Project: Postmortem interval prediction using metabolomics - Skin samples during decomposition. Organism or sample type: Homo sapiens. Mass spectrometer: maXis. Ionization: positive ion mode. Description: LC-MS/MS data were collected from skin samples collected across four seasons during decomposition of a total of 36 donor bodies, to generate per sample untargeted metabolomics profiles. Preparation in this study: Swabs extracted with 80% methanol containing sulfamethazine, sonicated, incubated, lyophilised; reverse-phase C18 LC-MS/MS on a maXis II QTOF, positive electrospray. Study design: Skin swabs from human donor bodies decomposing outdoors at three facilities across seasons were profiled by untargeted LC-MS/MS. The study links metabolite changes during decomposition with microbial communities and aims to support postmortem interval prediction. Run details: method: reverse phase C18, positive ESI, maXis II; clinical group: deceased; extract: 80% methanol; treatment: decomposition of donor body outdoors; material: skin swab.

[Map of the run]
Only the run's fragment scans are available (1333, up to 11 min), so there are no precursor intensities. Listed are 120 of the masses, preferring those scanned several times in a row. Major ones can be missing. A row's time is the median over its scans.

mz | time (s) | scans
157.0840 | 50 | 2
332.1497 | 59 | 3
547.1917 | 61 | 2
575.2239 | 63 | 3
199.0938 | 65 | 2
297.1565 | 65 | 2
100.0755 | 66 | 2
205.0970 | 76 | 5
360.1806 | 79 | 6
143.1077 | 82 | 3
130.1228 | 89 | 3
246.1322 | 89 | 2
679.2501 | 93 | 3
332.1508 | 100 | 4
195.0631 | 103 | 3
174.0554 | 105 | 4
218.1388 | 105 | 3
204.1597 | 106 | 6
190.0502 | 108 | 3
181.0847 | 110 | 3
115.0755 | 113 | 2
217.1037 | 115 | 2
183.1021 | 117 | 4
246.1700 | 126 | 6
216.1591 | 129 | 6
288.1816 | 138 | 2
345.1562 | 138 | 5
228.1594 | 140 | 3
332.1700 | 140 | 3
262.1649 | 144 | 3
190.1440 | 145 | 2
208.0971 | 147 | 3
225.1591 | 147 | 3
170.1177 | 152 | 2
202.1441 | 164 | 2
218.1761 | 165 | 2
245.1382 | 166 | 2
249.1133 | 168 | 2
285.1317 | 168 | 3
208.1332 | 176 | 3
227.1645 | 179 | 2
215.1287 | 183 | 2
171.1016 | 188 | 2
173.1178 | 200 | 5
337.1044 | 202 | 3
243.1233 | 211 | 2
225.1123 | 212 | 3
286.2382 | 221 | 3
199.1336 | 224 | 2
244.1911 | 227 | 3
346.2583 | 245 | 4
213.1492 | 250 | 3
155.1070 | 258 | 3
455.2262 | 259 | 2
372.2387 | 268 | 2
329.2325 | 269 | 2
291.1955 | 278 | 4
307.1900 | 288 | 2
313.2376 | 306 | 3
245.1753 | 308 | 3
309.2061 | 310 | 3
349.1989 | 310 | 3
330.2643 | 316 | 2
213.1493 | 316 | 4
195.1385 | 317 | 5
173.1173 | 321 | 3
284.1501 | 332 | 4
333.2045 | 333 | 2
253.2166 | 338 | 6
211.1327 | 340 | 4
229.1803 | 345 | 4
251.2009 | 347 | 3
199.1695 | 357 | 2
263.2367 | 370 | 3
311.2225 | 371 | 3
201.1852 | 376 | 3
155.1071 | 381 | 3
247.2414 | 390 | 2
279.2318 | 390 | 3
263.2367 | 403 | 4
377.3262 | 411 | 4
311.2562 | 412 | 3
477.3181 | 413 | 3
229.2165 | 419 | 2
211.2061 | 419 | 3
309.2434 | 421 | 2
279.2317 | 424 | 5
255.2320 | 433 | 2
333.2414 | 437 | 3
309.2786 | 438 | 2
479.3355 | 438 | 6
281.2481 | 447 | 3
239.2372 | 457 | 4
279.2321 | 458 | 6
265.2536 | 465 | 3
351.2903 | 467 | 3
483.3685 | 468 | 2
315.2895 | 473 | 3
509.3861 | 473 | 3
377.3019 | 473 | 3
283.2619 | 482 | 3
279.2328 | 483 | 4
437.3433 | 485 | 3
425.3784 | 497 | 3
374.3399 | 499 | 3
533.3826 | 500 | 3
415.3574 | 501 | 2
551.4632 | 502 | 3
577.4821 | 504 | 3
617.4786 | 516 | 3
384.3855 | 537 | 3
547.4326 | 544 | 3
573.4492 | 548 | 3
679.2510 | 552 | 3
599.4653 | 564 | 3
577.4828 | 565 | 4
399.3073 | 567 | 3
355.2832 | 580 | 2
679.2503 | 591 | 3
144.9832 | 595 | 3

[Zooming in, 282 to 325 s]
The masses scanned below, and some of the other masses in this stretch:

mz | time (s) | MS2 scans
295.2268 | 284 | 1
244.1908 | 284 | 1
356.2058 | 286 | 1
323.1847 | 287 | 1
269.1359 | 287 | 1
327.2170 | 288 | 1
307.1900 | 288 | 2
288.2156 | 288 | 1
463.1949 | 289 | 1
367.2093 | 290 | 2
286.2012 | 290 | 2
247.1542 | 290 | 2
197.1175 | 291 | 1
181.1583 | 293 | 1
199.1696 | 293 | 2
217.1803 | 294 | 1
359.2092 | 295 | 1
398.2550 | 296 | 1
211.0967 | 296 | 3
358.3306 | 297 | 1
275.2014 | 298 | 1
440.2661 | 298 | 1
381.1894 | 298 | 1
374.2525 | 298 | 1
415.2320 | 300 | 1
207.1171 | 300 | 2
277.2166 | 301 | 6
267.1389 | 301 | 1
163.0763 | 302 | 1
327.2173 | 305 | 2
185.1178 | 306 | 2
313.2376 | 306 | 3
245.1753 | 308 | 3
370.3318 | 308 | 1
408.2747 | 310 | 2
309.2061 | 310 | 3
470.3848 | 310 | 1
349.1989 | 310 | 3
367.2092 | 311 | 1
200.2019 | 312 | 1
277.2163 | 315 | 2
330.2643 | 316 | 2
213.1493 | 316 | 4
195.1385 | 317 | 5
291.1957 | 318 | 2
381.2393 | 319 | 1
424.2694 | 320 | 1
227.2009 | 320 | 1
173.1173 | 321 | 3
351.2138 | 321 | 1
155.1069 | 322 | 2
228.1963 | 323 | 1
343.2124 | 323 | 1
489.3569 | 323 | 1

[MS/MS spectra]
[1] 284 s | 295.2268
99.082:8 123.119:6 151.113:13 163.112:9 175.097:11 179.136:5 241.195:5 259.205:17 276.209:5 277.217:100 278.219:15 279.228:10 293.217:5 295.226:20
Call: Peaks explained: 277.217 C18H29O2+, 259.205 C18H27O+, 163.112 C11H15O+, 151.113 C10H15O+. Likely formula C18H30O3 ([M+H]+, ion C18H31O3+).

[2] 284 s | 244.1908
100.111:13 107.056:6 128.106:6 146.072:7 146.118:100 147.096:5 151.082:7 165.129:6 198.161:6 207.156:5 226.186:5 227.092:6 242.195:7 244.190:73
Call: Fragment formulas: 165.129 C11H17O+, 146.118 C7H16NO2+, 128.106 C7H14NO+, 100.111 C6H14N+. Likely formula C13H25NO3 ([M+H]+, ion C13H26NO3+).

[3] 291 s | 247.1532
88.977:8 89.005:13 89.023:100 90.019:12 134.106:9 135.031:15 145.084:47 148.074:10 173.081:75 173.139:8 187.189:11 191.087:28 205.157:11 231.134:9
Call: Likely formula C12H22O5 ([M+H]+, ion C12H23O5+).
Structure candidates for C12H22O5 [M+H]+, most likely first:
  dibutyl (s)-malate, CCCCOC(=O)CC(O)C(=O)OCCCC (35%)
  none of these (65%)

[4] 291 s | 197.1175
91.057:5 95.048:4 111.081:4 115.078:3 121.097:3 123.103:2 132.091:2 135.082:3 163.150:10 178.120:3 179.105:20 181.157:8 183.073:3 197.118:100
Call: Assigned ions: 179.105 C11H15O2+, 95.048 C6H7O+. Likely formula C11H16O3 ([M+H]+, ion C11H17O3+).

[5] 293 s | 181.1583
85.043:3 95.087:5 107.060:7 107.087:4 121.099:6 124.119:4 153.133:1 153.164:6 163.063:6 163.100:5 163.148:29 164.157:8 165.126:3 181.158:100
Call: Precursor loses H2O to 163.148, CO to 153.164. Fragment formulas: 163.148 C12H19+, 153.164 C11H21+, 95.087 C7H11+. Likely formula C12H20O ([M+H]+, ion C12H21O+).

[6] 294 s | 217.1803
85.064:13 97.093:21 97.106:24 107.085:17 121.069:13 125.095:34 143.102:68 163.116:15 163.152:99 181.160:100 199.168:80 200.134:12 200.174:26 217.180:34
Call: Precursor loses 2 H2O to 181.160. Fragments: 199.168 C12H23O2+, 181.160 C12H21O+, 107.085 C8H11+, 85.064 C5H9O+. Likely formula C12H24O3 ([M+H]+, ion C12H25O3+).

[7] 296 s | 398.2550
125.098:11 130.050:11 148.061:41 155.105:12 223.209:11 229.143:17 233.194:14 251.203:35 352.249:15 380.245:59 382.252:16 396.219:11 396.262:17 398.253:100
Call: Precursor loses H2O to 380.245, CH2O2 to 352.249. Assigned product ions: 380.245 C21H34NO5+, 251.203 C16H27O2+, 229.143 C12H21O4+, 148.061 C5H10NO4+. Best ion formula, uncertain: C21H36NO6+.
Structure candidates for C21H37NO7 [M+H-H2O]+, most likely first:
  2-(15-carboxypentadecanoylamino)pentanedioic acid, O=C(O)CCCCCCCCCCCCCCC(=O)NC(CCC(=O)O)C(=O)O (7%)
  none of these (93%)

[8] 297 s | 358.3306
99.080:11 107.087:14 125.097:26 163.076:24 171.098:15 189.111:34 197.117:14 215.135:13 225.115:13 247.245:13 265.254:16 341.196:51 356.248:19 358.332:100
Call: Low-mass fragments fit 107.087 C8H11+. Formula: undetermined. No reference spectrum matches.

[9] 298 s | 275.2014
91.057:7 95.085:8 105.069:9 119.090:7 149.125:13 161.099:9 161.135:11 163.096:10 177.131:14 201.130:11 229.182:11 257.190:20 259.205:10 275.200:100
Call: Precursor loses H2O to 257.190. Ion formula C18H27O2+; adduct and structure open. This scan alone may not settle the call.

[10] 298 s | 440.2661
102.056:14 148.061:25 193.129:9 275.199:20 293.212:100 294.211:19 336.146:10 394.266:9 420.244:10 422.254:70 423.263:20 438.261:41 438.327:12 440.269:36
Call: Precursor loses H2O to 422.254, C6H10O4 to 294.211. Low-mass fragments fit 102.056 C4H8NO2+. Formula: undetermined. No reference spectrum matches.

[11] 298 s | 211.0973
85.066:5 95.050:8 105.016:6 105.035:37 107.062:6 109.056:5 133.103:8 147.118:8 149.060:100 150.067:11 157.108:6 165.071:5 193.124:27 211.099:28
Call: Tentatively 2-(2-Hydroxyethoxy)ethyl benzoate, O=C(OCCOCCO)c1ccccc1 (C11H14O4, [M+H]+). Likely class: Benzene and substituted derivatives. This scan alone may not settle the call.
Structure candidates for C11H14O4 [M+H]+, most likely first:
  2-(2-Hydroxyethoxy)ethyl benzoate, O=C(OCCOCCO)c1ccccc1 (51%)
  none of these (49%)

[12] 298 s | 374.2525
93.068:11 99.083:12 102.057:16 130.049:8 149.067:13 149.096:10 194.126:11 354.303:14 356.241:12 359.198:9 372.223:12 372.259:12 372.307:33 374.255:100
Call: Precursor loses H2O to 356.241. Low-mass fragments fit 102.057 C4H8NO2+. Formula: undetermined. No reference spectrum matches.

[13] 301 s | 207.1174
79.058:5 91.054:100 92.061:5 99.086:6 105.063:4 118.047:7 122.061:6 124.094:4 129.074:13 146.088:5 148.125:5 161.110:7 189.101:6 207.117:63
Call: Ion formula C16H15+; adduct and structure open. This scan alone may not settle the call.

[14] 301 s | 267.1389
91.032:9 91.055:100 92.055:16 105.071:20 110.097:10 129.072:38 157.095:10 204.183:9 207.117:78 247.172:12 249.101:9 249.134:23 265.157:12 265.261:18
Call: Precursor loses C2H4O2 to 207.117. Best ion formula, uncertain: C18H19O2+. This scan alone may not settle the call.

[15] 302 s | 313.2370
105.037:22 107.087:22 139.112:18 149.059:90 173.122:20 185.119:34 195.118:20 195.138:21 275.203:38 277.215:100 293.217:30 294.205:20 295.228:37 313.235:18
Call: Precursor loses H2O to 295.228, 2 H2O to 277.215. Best ion formula, uncertain: C18H33O4+.

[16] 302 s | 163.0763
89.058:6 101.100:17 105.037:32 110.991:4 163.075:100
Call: Ion formula C10H11O2+; adduct and structure open. This scan alone may not settle the call.

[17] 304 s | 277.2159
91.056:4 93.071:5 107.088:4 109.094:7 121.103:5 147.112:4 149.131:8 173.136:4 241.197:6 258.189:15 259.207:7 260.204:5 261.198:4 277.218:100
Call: Precursor loses H2O to 259.207, 2 H2O to 241.197. Peaks explained: 259.207 C18H27O+, 149.131 C11H17+. Best ion formula, uncertain: C18H29O2+.

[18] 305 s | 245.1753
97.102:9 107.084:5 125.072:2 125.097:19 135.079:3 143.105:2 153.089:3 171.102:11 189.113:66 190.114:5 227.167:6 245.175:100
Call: Precursor loses C4H8 to 189.113. Likely formula C13H24O4 ([M+H]+, ion C13H25O4+). This scan alone may not settle the call.
Structure candidates for C13H24O4 [M+H]+, most likely first:
  9-butoxy-9-oxononanoic acid, CCCCOC(=O)CCCCCCCC(=O)O (in silico) (13%)
  none of these (87%)

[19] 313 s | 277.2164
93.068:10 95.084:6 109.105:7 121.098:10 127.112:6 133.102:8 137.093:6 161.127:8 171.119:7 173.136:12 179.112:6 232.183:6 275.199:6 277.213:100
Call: Fragment formulas: 133.102 C10H13+, 127.112 C8H15O+, 95.084 C7H11+. Best ion formula, uncertain: C18H29O2+.

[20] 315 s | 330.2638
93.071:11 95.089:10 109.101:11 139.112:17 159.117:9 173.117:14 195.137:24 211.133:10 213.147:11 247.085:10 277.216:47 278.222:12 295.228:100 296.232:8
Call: Fragments: 295.228 C18H31O3+, 277.216 C18H29O2+, 213.147 C12H21O3+, 173.117 C9H17O3+, 139.112 C9H15O+, 109.101 C8H13+. Likely formula C18H32O4 ([M+NH4]+, ion C18H36NO4+).

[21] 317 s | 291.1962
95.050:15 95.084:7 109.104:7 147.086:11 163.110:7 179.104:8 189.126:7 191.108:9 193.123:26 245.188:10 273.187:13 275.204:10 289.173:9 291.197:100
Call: Precursor loses H2O to 273.187. Fragments: 273.187 C18H25O2+, 245.188 C17H25O+, 193.123 C12H17O2+, 95.050 C6H7O+. Best ion formula, uncertain: C18H27O3+.

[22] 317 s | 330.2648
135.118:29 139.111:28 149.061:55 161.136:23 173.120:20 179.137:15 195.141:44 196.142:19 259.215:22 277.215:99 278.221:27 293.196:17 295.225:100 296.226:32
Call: Assigned ions: 296.226 C17H30NO3+, 295.225 C18H31O3+, 277.215 C18H29O2+, 149.061 C9H9O2+, 139.111 C9H15O+, 135.118 C10H15+. Best ion formula, uncertain: C18H36NO4+.

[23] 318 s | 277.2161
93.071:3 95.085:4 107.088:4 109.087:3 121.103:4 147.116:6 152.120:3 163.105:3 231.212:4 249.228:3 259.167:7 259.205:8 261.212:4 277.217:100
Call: Precursor loses H2O to 259.205, CH2O2 to 231.212. Assigned ions: 259.205 C18H27O+, 231.212 C17H27+, 147.116 C11H15+, 95.085 C7H11+, 93.071 C7H9+. Ion formula C18H29O2+; adduct and structure open.

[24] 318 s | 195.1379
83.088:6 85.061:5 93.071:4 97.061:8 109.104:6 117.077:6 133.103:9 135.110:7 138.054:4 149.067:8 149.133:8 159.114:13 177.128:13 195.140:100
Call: Precursor loses H2O to 177.128, CH2O2 to 149.133. Assigned ions: 177.128 C12H17O+, 149.133 C11H17+, 133.103 C10H13+, 93.071 C7H9+. Likely formula C12H18O2 ([M+H]+, ion C12H19O2+).

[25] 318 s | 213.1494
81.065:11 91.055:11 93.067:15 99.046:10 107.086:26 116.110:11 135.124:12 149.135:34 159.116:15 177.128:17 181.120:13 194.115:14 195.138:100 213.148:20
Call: Precursor loses H2O to 195.138, 2 H2O to 177.128, CH2O2 + H2O to 149.135. Best ion formula, uncertain: C12H21O3+.

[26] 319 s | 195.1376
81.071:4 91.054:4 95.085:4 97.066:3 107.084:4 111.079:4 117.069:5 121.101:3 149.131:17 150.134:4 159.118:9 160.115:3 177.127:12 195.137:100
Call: Assigned ions: 177.127 C12H17O+, 159.118 C12H15+, 149.131 C11H17+, 117.069 C9H9+. Ion formula C12H19O2+; adduct and structure open.

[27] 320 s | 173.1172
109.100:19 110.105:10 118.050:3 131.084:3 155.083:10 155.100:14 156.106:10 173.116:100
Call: Best ion formula, uncertain: C9H17O3+.

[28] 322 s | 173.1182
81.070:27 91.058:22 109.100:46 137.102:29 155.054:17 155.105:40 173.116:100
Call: Likely formula C9H16O3 ([M+H]+, ion C9H17O3+). This scan alone may not settle the call.
Structure candidates for C9H16O3 [M+H]+, most likely first:
  Hexacyclonate, O=C(O)CC1(CO)CCCCC1 (11%)
  8-oxo-nonanoic acid, CC(=O)CCCCCCC(=O)O (4%)
  FA 9:1+1O, O=CCCCCCCCC(=O)O (3%)
  none of these (82%)

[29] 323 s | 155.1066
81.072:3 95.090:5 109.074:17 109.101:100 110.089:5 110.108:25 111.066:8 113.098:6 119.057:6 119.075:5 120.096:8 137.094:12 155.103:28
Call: Appears at about the same time as scan 28, and the two masses fit one molecule, C9H16O3, as [M+H]+ there and [M+H-H2O]+ here. The ion is then C9H15O2+.

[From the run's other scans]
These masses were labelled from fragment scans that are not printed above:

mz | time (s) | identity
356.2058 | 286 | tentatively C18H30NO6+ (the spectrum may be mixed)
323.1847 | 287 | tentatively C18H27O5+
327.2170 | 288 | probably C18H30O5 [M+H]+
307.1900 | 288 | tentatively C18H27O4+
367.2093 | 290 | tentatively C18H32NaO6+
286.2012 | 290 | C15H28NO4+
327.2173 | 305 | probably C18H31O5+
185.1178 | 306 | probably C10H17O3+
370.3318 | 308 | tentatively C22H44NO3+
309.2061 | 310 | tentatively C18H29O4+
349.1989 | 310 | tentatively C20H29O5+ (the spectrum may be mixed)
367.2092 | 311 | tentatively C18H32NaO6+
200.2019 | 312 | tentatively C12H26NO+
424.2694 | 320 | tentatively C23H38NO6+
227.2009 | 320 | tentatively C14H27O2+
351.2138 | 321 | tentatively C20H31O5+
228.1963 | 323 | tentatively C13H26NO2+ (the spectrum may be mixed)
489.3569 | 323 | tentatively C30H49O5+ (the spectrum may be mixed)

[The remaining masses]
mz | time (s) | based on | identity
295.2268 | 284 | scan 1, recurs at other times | probably C18H30O3 [M+H]+ (perhaps background, or a peak's tail)
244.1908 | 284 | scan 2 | probably C13H25NO3 [M+H]+
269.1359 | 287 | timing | probably [M+Na]+ of the molecule that gives 247.1542 (C12H22O5)
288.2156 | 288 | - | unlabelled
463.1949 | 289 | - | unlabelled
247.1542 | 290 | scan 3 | probably C12H22O5 [M+H]+
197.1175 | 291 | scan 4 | probably C11H16O3 [M+H]+
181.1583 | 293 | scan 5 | probably C12H20O [M+H]+
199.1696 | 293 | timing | probably [M+H-H2O]+ of the molecule that gives 217.1803 (C12H24O3)
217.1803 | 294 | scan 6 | probably C12H24O3 [M+H]+
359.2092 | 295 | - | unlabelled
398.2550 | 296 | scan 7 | tentatively C21H36NO6+
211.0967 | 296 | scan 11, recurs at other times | tentatively 2-(2-Hydroxyethoxy)ethyl benzoate, C11H14O4 [M+H]+, usually a lab contaminant (perhaps background, or a peak's tail)
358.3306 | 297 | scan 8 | unlabelled
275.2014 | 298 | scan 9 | probably C18H27O2+
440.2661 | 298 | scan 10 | unlabelled
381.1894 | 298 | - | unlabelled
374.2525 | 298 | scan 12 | unlabelled
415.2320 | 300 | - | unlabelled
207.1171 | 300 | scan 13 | probably C16H15+
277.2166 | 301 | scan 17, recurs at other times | tentatively C18H29O2+ (perhaps background, or a peak's tail)
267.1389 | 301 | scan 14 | tentatively C18H19O2+
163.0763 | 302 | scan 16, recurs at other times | probably C10H11O2+ (perhaps background, or a peak's tail)
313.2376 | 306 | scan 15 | tentatively C18H33O4+
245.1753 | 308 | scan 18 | probably C13H24O4 [M+H]+
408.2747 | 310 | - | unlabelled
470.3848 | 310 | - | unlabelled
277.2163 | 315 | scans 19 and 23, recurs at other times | tentatively C18H29O2+ (perhaps background, or a peak's tail)
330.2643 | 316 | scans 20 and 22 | probably C18H32O4 [M+NH4]+
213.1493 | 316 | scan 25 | tentatively C12H21O3+
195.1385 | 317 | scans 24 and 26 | probably C12H18O2 [M+H]+
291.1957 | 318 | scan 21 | tentatively C18H27O3+
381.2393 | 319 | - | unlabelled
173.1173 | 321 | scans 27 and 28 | probably C9H16O3 [M+H]+
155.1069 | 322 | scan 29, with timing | probably [M+H-H2O]+ of the molecule that gives 173.1173 (C9H16O3)
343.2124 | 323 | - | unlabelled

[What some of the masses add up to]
- At 290 s, 2 masses probably come from one molecule, C12H22O5: 247.1542 [M+H]+ and 269.1359 [M+Na]+.
- At 294 s, 2 masses probably come from one molecule, C12H24O3: 217.1803 [M+H]+ and 199.1696 [M+H-H2O]+.
- At 321 s, 2 masses probably come from one molecule, C9H16O3: 173.1173 [M+H]+ and 155.1069 [M+H-H2O]+.